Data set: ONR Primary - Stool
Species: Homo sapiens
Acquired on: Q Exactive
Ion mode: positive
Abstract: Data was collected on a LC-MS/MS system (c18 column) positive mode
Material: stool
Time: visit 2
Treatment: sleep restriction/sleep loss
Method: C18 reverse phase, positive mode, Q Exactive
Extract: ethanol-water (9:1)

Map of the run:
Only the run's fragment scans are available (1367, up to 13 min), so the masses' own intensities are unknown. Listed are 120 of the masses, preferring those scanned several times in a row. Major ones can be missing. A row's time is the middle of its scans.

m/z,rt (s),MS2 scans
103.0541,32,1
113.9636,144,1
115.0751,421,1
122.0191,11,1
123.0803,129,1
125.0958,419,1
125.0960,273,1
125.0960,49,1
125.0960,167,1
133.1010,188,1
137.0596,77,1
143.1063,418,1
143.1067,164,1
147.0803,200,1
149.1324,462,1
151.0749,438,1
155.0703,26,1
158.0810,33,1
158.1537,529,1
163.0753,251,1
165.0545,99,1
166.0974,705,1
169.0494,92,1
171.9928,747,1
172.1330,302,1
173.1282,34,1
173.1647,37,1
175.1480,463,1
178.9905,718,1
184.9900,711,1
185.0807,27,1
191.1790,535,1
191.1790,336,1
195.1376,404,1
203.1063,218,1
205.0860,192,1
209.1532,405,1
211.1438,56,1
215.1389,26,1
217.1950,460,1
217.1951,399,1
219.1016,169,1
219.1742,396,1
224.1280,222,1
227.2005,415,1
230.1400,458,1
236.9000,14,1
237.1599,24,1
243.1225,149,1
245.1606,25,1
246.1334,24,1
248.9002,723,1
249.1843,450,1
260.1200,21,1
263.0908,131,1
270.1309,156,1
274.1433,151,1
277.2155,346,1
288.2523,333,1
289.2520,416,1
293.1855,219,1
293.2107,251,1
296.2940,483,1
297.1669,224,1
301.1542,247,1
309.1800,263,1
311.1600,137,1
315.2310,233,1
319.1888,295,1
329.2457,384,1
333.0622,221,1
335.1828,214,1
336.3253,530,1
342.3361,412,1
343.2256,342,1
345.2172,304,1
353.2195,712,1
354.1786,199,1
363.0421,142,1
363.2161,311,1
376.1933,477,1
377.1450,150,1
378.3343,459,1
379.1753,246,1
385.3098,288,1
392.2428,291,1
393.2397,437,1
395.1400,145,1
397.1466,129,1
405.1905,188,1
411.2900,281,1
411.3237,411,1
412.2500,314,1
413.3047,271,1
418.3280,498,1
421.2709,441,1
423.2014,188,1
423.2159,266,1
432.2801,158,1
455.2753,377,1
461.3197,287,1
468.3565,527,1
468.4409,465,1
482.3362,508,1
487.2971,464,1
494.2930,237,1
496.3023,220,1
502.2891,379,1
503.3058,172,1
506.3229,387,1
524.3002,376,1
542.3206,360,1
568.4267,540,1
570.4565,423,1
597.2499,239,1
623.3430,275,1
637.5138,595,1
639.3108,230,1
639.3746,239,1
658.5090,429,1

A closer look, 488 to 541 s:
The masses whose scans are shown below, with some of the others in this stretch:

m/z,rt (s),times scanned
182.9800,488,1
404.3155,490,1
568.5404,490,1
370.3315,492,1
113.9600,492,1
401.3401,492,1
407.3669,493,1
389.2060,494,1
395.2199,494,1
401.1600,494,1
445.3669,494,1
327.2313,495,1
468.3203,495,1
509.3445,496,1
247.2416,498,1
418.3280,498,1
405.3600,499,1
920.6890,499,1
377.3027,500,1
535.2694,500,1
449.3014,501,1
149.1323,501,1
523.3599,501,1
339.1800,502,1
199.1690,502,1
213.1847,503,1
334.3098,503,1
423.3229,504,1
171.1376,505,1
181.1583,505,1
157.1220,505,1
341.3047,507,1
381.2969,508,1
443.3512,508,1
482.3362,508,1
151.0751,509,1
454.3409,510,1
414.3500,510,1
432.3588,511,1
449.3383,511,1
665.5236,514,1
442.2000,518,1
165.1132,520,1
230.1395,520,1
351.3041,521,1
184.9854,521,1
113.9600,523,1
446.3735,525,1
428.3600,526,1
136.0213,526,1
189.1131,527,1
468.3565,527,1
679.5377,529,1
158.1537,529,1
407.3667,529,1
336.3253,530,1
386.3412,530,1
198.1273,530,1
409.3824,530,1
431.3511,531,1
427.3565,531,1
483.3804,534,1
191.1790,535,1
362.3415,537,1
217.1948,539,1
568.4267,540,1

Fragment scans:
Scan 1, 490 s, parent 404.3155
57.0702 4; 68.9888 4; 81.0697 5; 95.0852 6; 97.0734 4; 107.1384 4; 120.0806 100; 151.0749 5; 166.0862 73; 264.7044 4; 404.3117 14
Likely Phe-C16:0, CCCCCCCCCCCCCCCC(=O)NC(Cc1ccccc1)C(=O)O or a close isomer (C25H41NO3, [M+H]+). (p = 0.82). Likely class: Carboxylic acids and derivatives.
Peak assignments:
  404.3117 C25H42NO3+ precursor
  166.0862 C9H12NO2+
  151.0749 C9H11O2+
  120.0806 C8H10N+
  95.0852 C7H11+
  81.0697 C6H9+

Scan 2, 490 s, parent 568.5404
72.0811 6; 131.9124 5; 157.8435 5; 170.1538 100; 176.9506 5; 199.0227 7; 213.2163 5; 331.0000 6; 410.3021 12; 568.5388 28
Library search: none. Formula: undetermined. Fragments with one fitting formula: 170.1538 C10H20NO+, 72.0811 C4H10N+.

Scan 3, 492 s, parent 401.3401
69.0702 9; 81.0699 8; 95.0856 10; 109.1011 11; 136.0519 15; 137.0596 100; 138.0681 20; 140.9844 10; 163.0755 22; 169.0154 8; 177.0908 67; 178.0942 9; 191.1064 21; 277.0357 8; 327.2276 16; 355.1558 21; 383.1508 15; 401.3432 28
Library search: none. Ranked ion formulas (unconfirmed): C27H45O2+, score 0.41. Fragments with one fitting formula: 109.1011 C8H13+, 95.0856 C7H11+, 81.0699 C6H9+, 69.0702 C5H9+.

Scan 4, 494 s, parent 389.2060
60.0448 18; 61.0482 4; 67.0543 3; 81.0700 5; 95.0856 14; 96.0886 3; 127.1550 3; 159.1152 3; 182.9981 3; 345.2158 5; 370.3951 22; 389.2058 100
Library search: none. Formula: undetermined. Losses from the precursor: CO2 to 345.2158. Fragments with one fitting formula: 95.0856 C7H11+, 81.0700 C6H9+, 67.0543 C5H7+, 60.0448 C2H6NO+.

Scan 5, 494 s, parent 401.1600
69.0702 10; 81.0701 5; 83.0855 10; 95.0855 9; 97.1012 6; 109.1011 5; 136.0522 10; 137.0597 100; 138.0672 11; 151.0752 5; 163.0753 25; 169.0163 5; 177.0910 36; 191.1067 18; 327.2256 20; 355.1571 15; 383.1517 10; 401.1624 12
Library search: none. Ranked ion formulas (unconfirmed): C23H21N4O3+, score 0.65. Under C23H21N4O3+: assigned product ions: 383.1517 C23H19N4O2+, 191.1067 C12H15O2+, 177.0910 C11H13O2+, 163.0753 C10H11O2+, 151.0752 C9H11O2+, 137.0597 C8H9O2+, 109.1011 C8H13+, 97.1012 C7H13+, 95.0855 C7H11+, 83.0855 C6H11+, 81.0701 C6H9+, 69.0702 C5H9+.

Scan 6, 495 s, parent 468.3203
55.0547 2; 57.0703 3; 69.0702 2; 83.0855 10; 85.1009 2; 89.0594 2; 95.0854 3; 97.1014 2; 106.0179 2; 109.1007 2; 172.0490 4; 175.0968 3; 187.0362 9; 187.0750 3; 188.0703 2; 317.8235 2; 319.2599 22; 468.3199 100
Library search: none. Formula: undetermined. Fragments with one fitting formula: 109.1007 C8H13+, 97.1014 C7H13+, 95.0854 C7H11+, 89.0594 C4H9O2+, 85.1009 C6H13+, 83.0855 C6H11+, 69.0702 C5H9+, 57.0703 C4H9+, 55.0547 C4H7+.

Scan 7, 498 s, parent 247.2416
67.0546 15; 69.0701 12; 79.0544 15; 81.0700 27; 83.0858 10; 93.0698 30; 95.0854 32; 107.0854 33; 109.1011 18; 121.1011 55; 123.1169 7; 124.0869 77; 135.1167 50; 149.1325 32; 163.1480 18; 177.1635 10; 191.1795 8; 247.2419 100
The ion is C18H31+. (p = 1.00).
Peak assignments:
  247.2419 C18H31+ precursor
  191.1795 C14H23+ (C4H8 lost)
  177.1635 C13H21+ (C5H10 lost)
  163.1480 C12H19+ (C6H12 lost)
  149.1325 C11H17+ (C7H14 lost)
  135.1167 C10H15+
  123.1169 C9H15+
  121.1011 C9H13+
  109.1011 C8H13+
  107.0854 C8H11+
  95.0854 C7H11+
  93.0698 C7H9+
  83.0858 C6H11+
  81.0700 C6H9+
  79.0544 C6H7+
  69.0701 C5H9+
  67.0546 C5H7+

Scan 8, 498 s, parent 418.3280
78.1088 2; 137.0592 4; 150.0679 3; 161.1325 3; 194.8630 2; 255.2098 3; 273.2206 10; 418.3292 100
The ion is C24H45NNaO3+. This ion alone may not settle the call.

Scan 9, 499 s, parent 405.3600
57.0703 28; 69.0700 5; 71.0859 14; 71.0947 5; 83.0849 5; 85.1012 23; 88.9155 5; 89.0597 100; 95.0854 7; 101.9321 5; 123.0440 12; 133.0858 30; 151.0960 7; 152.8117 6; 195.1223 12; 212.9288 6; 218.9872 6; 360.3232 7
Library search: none. Formula: undetermined. Fragments with one fitting formula: 133.0858 C6H13O3+, 123.0440 C7H7O2+, 95.0854 C7H11+, 89.0597 C4H9O2+, 85.1012 C6H13+, 71.0859 C5H11+, 69.0700 C5H9+, 57.0703 C4H9+. Possible markers: 133.0858 (polyethylene glycol unit), 89.0597 (polyethylene glycol unit).

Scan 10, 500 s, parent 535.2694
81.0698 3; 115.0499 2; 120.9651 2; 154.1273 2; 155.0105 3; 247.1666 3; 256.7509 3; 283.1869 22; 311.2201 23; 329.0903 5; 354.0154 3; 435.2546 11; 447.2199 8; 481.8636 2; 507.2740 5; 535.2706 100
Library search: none. Formula: undetermined. Losses from the precursor: CO to 507.2740. Fragments with one fitting formula: 115.0499 C4H7N2O2+, 81.0698 C6H9+.

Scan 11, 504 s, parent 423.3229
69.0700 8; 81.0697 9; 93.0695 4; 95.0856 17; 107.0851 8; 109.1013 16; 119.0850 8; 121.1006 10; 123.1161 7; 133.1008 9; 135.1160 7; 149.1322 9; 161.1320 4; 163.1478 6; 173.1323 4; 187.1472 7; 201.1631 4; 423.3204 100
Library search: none. Ranked ion formulas (unconfirmed): C22H48O5P+, score 0.17. Fragments with one fitting formula: 173.1323 C13H17+, 163.1478 C12H19+, 161.1320 C12H17+, 149.1322 C11H17+, 133.1008 C10H13+, 121.1006 C9H13+, 119.0850 C9H11+, 109.1013 C8H13+, 107.0851 C8H11+, 95.0856 C7H11+, 93.0695 C7H9+, 81.0697 C6H9+, 69.0700 C5H9+.

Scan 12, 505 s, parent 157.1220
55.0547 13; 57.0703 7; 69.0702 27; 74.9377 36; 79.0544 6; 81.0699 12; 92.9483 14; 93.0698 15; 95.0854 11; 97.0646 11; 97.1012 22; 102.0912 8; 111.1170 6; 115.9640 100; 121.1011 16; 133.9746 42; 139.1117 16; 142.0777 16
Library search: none. Formula: undetermined. Losses from the precursor: H2O to 139.1117, 2 H2O to 121.1011, C2H4O2 to 97.1012. Fragments with one fitting formula: 139.1117 C9H15O+, 111.1170 C8H15+, 102.0912 C5H12NO+, 97.1012 C7H13+, 97.0646 C6H9O+, 95.0854 C7H11+, 81.0699 C6H9+, 69.0702 C5H9+, 57.0703 C4H9+, 55.0547 C4H7+.

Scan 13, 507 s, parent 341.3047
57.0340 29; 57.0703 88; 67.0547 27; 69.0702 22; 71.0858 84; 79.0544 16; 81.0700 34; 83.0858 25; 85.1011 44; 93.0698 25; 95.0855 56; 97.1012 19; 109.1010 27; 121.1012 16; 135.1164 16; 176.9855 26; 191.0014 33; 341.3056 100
Probably MG 18:0, C21H42O4, as [M+H-H2O]+. (p = 0.88).
Peak assignments:
  341.3056 C21H41O3+ precursor
  135.1164 C10H15+
  121.1012 C9H13+
  109.1010 C8H13+
  97.1012 C7H13+
  95.0855 C7H11+
  93.0698 C7H9+
  85.1011 C6H13+
  83.0858 C6H11+
  81.0700 C6H9+
  79.0544 C6H7+
  71.0858 C5H11+
  69.0702 C5H9+
  67.0547 C5H7+
  57.0703 C4H9+
  57.0340 C3H5O+

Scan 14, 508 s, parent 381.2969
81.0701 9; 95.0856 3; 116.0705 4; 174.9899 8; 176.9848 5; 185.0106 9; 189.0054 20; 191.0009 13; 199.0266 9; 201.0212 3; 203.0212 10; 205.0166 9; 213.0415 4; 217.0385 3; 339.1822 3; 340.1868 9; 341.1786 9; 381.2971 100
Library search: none. Formula: undetermined. Fragments with one fitting formula: 116.0705 C5H10NO2+, 95.0856 C7H11+, 81.0701 C6H9+.

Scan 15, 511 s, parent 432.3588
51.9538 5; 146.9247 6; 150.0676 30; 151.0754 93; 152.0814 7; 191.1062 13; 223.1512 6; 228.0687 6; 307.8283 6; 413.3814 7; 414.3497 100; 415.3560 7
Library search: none. Ranked ion formulas (unconfirmed): C24H51NO3P+, score 0.19. Losses from the precursor: H2O to 414.3497.

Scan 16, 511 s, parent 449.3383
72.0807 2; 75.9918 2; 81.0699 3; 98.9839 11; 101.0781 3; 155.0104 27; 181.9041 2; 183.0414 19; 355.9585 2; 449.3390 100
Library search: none. Ranked ion formulas (unconfirmed): C24H50O5P+, score 0.24. Fragments with one fitting formula: 81.0699 C6H9+, 72.0807 C4H10N+.

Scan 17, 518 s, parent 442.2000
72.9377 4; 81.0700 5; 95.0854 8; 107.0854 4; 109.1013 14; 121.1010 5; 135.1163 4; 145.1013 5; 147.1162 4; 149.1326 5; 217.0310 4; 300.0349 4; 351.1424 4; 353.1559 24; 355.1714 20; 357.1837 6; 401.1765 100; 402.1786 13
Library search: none. Formula: undetermined. Fragments with one fitting formula: 149.1326 C11H17+, 109.1013 C8H13+, 95.0854 C7H11+, 81.0700 C6H9+.

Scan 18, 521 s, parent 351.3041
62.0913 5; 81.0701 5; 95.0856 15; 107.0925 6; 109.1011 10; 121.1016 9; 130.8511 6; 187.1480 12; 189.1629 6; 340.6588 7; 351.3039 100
Tentative composition C26H39+. (p = 0.65).
Peak assignments:
  351.3039 C26H39+ precursor
  189.1629 C14H21+
  187.1480 C14H19+
  121.1016 C9H13+
  109.1011 C8H13+
  95.0856 C7H11+
  81.0701 C6H9+

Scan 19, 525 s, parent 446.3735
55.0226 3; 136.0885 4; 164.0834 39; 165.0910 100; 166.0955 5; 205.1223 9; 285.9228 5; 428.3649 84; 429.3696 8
Level 4: C27H47N3O2 | [M+H]+.
Peak assignments:
  428.3649 C27H46N3O+ (H2O lost)
  205.1223 C13H17O2+
  165.0910 C10H13O2+
  164.0834 C10H12O2+•

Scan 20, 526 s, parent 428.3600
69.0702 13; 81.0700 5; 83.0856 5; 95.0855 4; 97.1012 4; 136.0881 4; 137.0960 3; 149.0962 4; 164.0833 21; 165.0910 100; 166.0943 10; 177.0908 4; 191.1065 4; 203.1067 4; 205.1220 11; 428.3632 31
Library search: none. Formula: undetermined. Fragments with one fitting formula: 83.0856 C6H11+, 69.0702 C5H9+.

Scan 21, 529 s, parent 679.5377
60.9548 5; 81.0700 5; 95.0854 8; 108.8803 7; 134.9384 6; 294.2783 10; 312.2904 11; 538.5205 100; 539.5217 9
C36H76N2O7P+; most likely C36H75N2O7P as [M+H]+. No structure assigned. (p = 0.95). Likely class: Organic phosphoric acids and derivatives.
Peak assignments:
  538.5205 C34H68NO3+
  312.2904 C19H38NO2+
  294.2783 C19H36NO+
  95.0854 C7H11+
  81.0700 C6H9+

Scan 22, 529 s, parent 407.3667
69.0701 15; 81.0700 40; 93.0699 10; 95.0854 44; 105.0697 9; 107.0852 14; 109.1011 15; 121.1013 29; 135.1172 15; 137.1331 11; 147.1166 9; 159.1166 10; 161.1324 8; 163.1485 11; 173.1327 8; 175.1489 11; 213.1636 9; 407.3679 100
The ion is C30H47+. (p = 0.97).
Peak assignments:
  407.3679 C30H47+ precursor
  213.1636 C16H21+
  175.1489 C13H19+
  173.1327 C13H17+
  163.1485 C12H19+
  161.1324 C12H17+
  159.1166 C12H15+
  147.1166 C11H15+
  137.1331 C10H17+
  135.1172 C10H15+
  121.1013 C9H13+
  109.1011 C8H13+
  107.0852 C8H11+
  105.0697 C8H9+
  95.0854 C7H11+
  93.0699 C7H9+
  81.0700 C6H9+
  69.0701 C5H9+

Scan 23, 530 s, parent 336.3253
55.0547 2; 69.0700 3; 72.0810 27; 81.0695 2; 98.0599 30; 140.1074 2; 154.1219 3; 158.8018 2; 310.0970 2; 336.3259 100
C22H42NO+; most likely C22H41NO as [M+H]+. No structure assigned. (p = 0.96). Likely class: Pyrrolidines.
Peak assignments:
  336.3259 C22H42NO+ precursor
  154.1219 C9H16NO+
  140.1074 C8H14NO+
  98.0599 C5H8NO+
  81.0695 C6H9+
  72.0810 C4H10N+
  69.0700 C5H9+
  55.0547 C4H7+

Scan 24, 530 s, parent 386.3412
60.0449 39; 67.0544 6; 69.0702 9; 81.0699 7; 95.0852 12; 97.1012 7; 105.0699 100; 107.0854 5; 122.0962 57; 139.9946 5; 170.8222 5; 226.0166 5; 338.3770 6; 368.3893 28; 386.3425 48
C26H44NO+; most likely C26H43NO as [M+H]+. No structure assigned. (p = 0.92).
Peak assignments:
  386.3425 C26H44NO+ precursor
  122.0962 C8H12N+
  107.0854 C8H11+
  105.0699 C8H9+
  97.1012 C7H13+
  95.0852 C7H11+
  81.0699 C6H9+
  69.0702 C5H9+
  67.0544 C5H7+
  60.0449 C2H6NO+

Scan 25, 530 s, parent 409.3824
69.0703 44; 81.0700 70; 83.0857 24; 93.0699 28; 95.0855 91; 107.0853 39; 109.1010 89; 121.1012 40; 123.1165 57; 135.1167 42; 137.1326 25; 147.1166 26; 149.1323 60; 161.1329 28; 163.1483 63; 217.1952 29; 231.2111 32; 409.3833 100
The ion is C30H49+. (p = 1.00).
Peak assignments:
  409.3833 C30H49+ precursor
  231.2111 C17H27+
  217.1952 C16H25+
  163.1483 C12H19+
  161.1329 C12H17+
  149.1323 C11H17+
  147.1166 C11H15+
  137.1326 C10H17+
  135.1167 C10H15+
  123.1165 C9H15+
  121.1012 C9H13+
  109.1010 C8H13+
  107.0853 C8H11+
  95.0855 C7H11+
  93.0699 C7H9+
  83.0857 C6H11+
  81.0700 C6H9+
  69.0703 C5H9+

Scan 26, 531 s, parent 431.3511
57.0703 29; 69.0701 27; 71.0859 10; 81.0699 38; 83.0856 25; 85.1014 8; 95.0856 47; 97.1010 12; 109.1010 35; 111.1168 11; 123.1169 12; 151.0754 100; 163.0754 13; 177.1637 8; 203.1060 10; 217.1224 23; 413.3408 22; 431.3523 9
The ion is C28H47O3+. (p = 1.00). Likely class: Prenol lipids.
Peak assignments:
  431.3523 C28H47O3+ precursor
  413.3408 C28H45O2+ (H2O lost)
  217.1224 C14H17O2+
  203.1060 C13H15O2+
  177.1637 C13H21+
  163.0754 C10H11O2+
  151.0754 C9H11O2+
  123.1169 C9H15+
  111.1168 C8H15+
  109.1010 C8H13+
  97.1010 C7H13+
  95.0856 C7H11+
  85.1014 C6H13+
  83.0856 C6H11+
  81.0699 C6H9+
  71.0859 C5H11+
  69.0701 C5H9+
  57.0703 C4H9+

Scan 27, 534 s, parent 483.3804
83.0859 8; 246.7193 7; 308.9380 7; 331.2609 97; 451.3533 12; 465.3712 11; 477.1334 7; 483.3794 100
C30H52NaO3+; most likely C30H52O3 as [M+Na]+. No structure assigned. (p = 0.70).
Peak assignments:
  483.3794 C30H52NaO3+ precursor
  465.3712 C30H50NaO2+ (H2O lost)
  451.3533 C29H48NaO2+ (CH4O lost)
  331.2609 C20H36NaO2+
  83.0859 C6H11+
Ranked candidates for C30H52O3 [M+Na]+:
  Protopanaxadiol, CC(C)=CCCC(C)(O)C1CCC2(C)C1C(O)CC1C3(C)CCC(O)C(C)(C)C3CCC12C: 0.15
  other: 0.85

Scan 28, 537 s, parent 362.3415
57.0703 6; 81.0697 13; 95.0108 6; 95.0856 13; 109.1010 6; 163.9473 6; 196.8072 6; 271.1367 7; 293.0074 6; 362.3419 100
The ion is C24H44NO+. (p = 1.00).
Peak assignments:
  362.3419 C24H44NO+ precursor
  109.1010 C8H13+
  95.0856 C7H11+
  81.0697 C6H9+
  57.0703 C4H9+

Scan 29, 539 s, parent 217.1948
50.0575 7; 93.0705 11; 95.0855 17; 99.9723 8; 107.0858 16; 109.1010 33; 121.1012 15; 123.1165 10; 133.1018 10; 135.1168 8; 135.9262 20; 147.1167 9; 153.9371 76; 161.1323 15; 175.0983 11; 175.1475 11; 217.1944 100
The ion is C16H25+. (p = 1.00).
Peak assignments:
  217.1944 C16H25+ precursor
  175.1475 C13H19+ (C3H6 lost)
  161.1323 C12H17+ (C4H8 lost)
  147.1167 C11H15+ (C5H10 lost)
  135.1168 C10H15+ (C6H10 lost)
  133.1018 C10H13+ (C6H12 lost)
  123.1165 C9H15+ (C7H10 lost)
  121.1012 C9H13+ (C7H12 lost)
  109.1010 C8H13+
  107.0858 C8H11+
  95.0855 C7H11+
  93.0705 C7H9+

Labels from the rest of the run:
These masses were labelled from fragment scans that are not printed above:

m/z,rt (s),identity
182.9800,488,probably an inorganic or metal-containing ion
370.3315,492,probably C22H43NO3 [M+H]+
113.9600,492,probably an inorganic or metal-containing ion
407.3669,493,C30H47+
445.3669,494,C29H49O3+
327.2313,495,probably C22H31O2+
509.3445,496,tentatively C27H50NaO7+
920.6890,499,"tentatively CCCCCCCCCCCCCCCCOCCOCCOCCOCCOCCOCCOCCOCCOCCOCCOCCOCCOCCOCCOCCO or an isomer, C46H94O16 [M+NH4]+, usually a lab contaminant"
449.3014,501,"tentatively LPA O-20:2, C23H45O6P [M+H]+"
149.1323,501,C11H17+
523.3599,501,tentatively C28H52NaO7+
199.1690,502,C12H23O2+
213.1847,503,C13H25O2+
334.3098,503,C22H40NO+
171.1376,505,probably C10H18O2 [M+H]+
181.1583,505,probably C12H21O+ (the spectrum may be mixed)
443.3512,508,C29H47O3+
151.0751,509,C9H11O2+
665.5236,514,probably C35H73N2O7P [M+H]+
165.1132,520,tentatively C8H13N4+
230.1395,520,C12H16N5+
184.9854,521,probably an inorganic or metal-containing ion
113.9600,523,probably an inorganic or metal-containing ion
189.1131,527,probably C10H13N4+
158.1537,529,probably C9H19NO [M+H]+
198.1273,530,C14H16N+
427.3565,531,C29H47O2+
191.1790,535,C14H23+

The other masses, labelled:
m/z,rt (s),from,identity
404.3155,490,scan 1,"likely Phe-C16:0 or an isomer, C25H41NO3 [M+H]+"
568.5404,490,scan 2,unassigned
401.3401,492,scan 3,unassigned
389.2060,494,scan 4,unassigned
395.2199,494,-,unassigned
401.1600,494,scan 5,unassigned
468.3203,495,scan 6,unassigned
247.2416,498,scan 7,C18H31+
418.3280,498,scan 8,probably C24H45NNaO3+
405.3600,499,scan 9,unassigned
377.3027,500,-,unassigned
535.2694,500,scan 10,unassigned
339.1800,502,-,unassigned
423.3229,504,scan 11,unassigned
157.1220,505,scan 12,unassigned
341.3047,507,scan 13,"likely MG 18:0, C21H42O4 [M+H-H2O]+"
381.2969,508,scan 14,unassigned
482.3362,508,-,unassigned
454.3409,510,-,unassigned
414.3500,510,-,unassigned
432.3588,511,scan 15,unassigned
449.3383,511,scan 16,unassigned
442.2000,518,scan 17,unassigned
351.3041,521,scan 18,tentatively C26H39+
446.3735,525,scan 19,probably C27H47N3O2 [M+H]+
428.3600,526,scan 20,unassigned
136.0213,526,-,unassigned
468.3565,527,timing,probably [M+Na]+ of the molecule that gives 446.3735 (C27H47N3O2)
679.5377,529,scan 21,probably C36H75N2O7P [M+H]+
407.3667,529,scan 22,C30H47+
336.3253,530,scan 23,probably C22H41NO [M+H]+
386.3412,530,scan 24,probably C26H43NO [M+H]+
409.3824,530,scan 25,C30H49+
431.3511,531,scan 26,C28H47O3+
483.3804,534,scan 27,probably C30H52O3 [M+Na]+
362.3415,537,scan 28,C24H44NO+
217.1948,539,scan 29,C16H25+
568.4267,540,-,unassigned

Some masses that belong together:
- At 525 s, 2 masses probably come from one molecule, C27H47N3O2: 446.3735 [M+H]+ and 468.3565 [M+Na]+.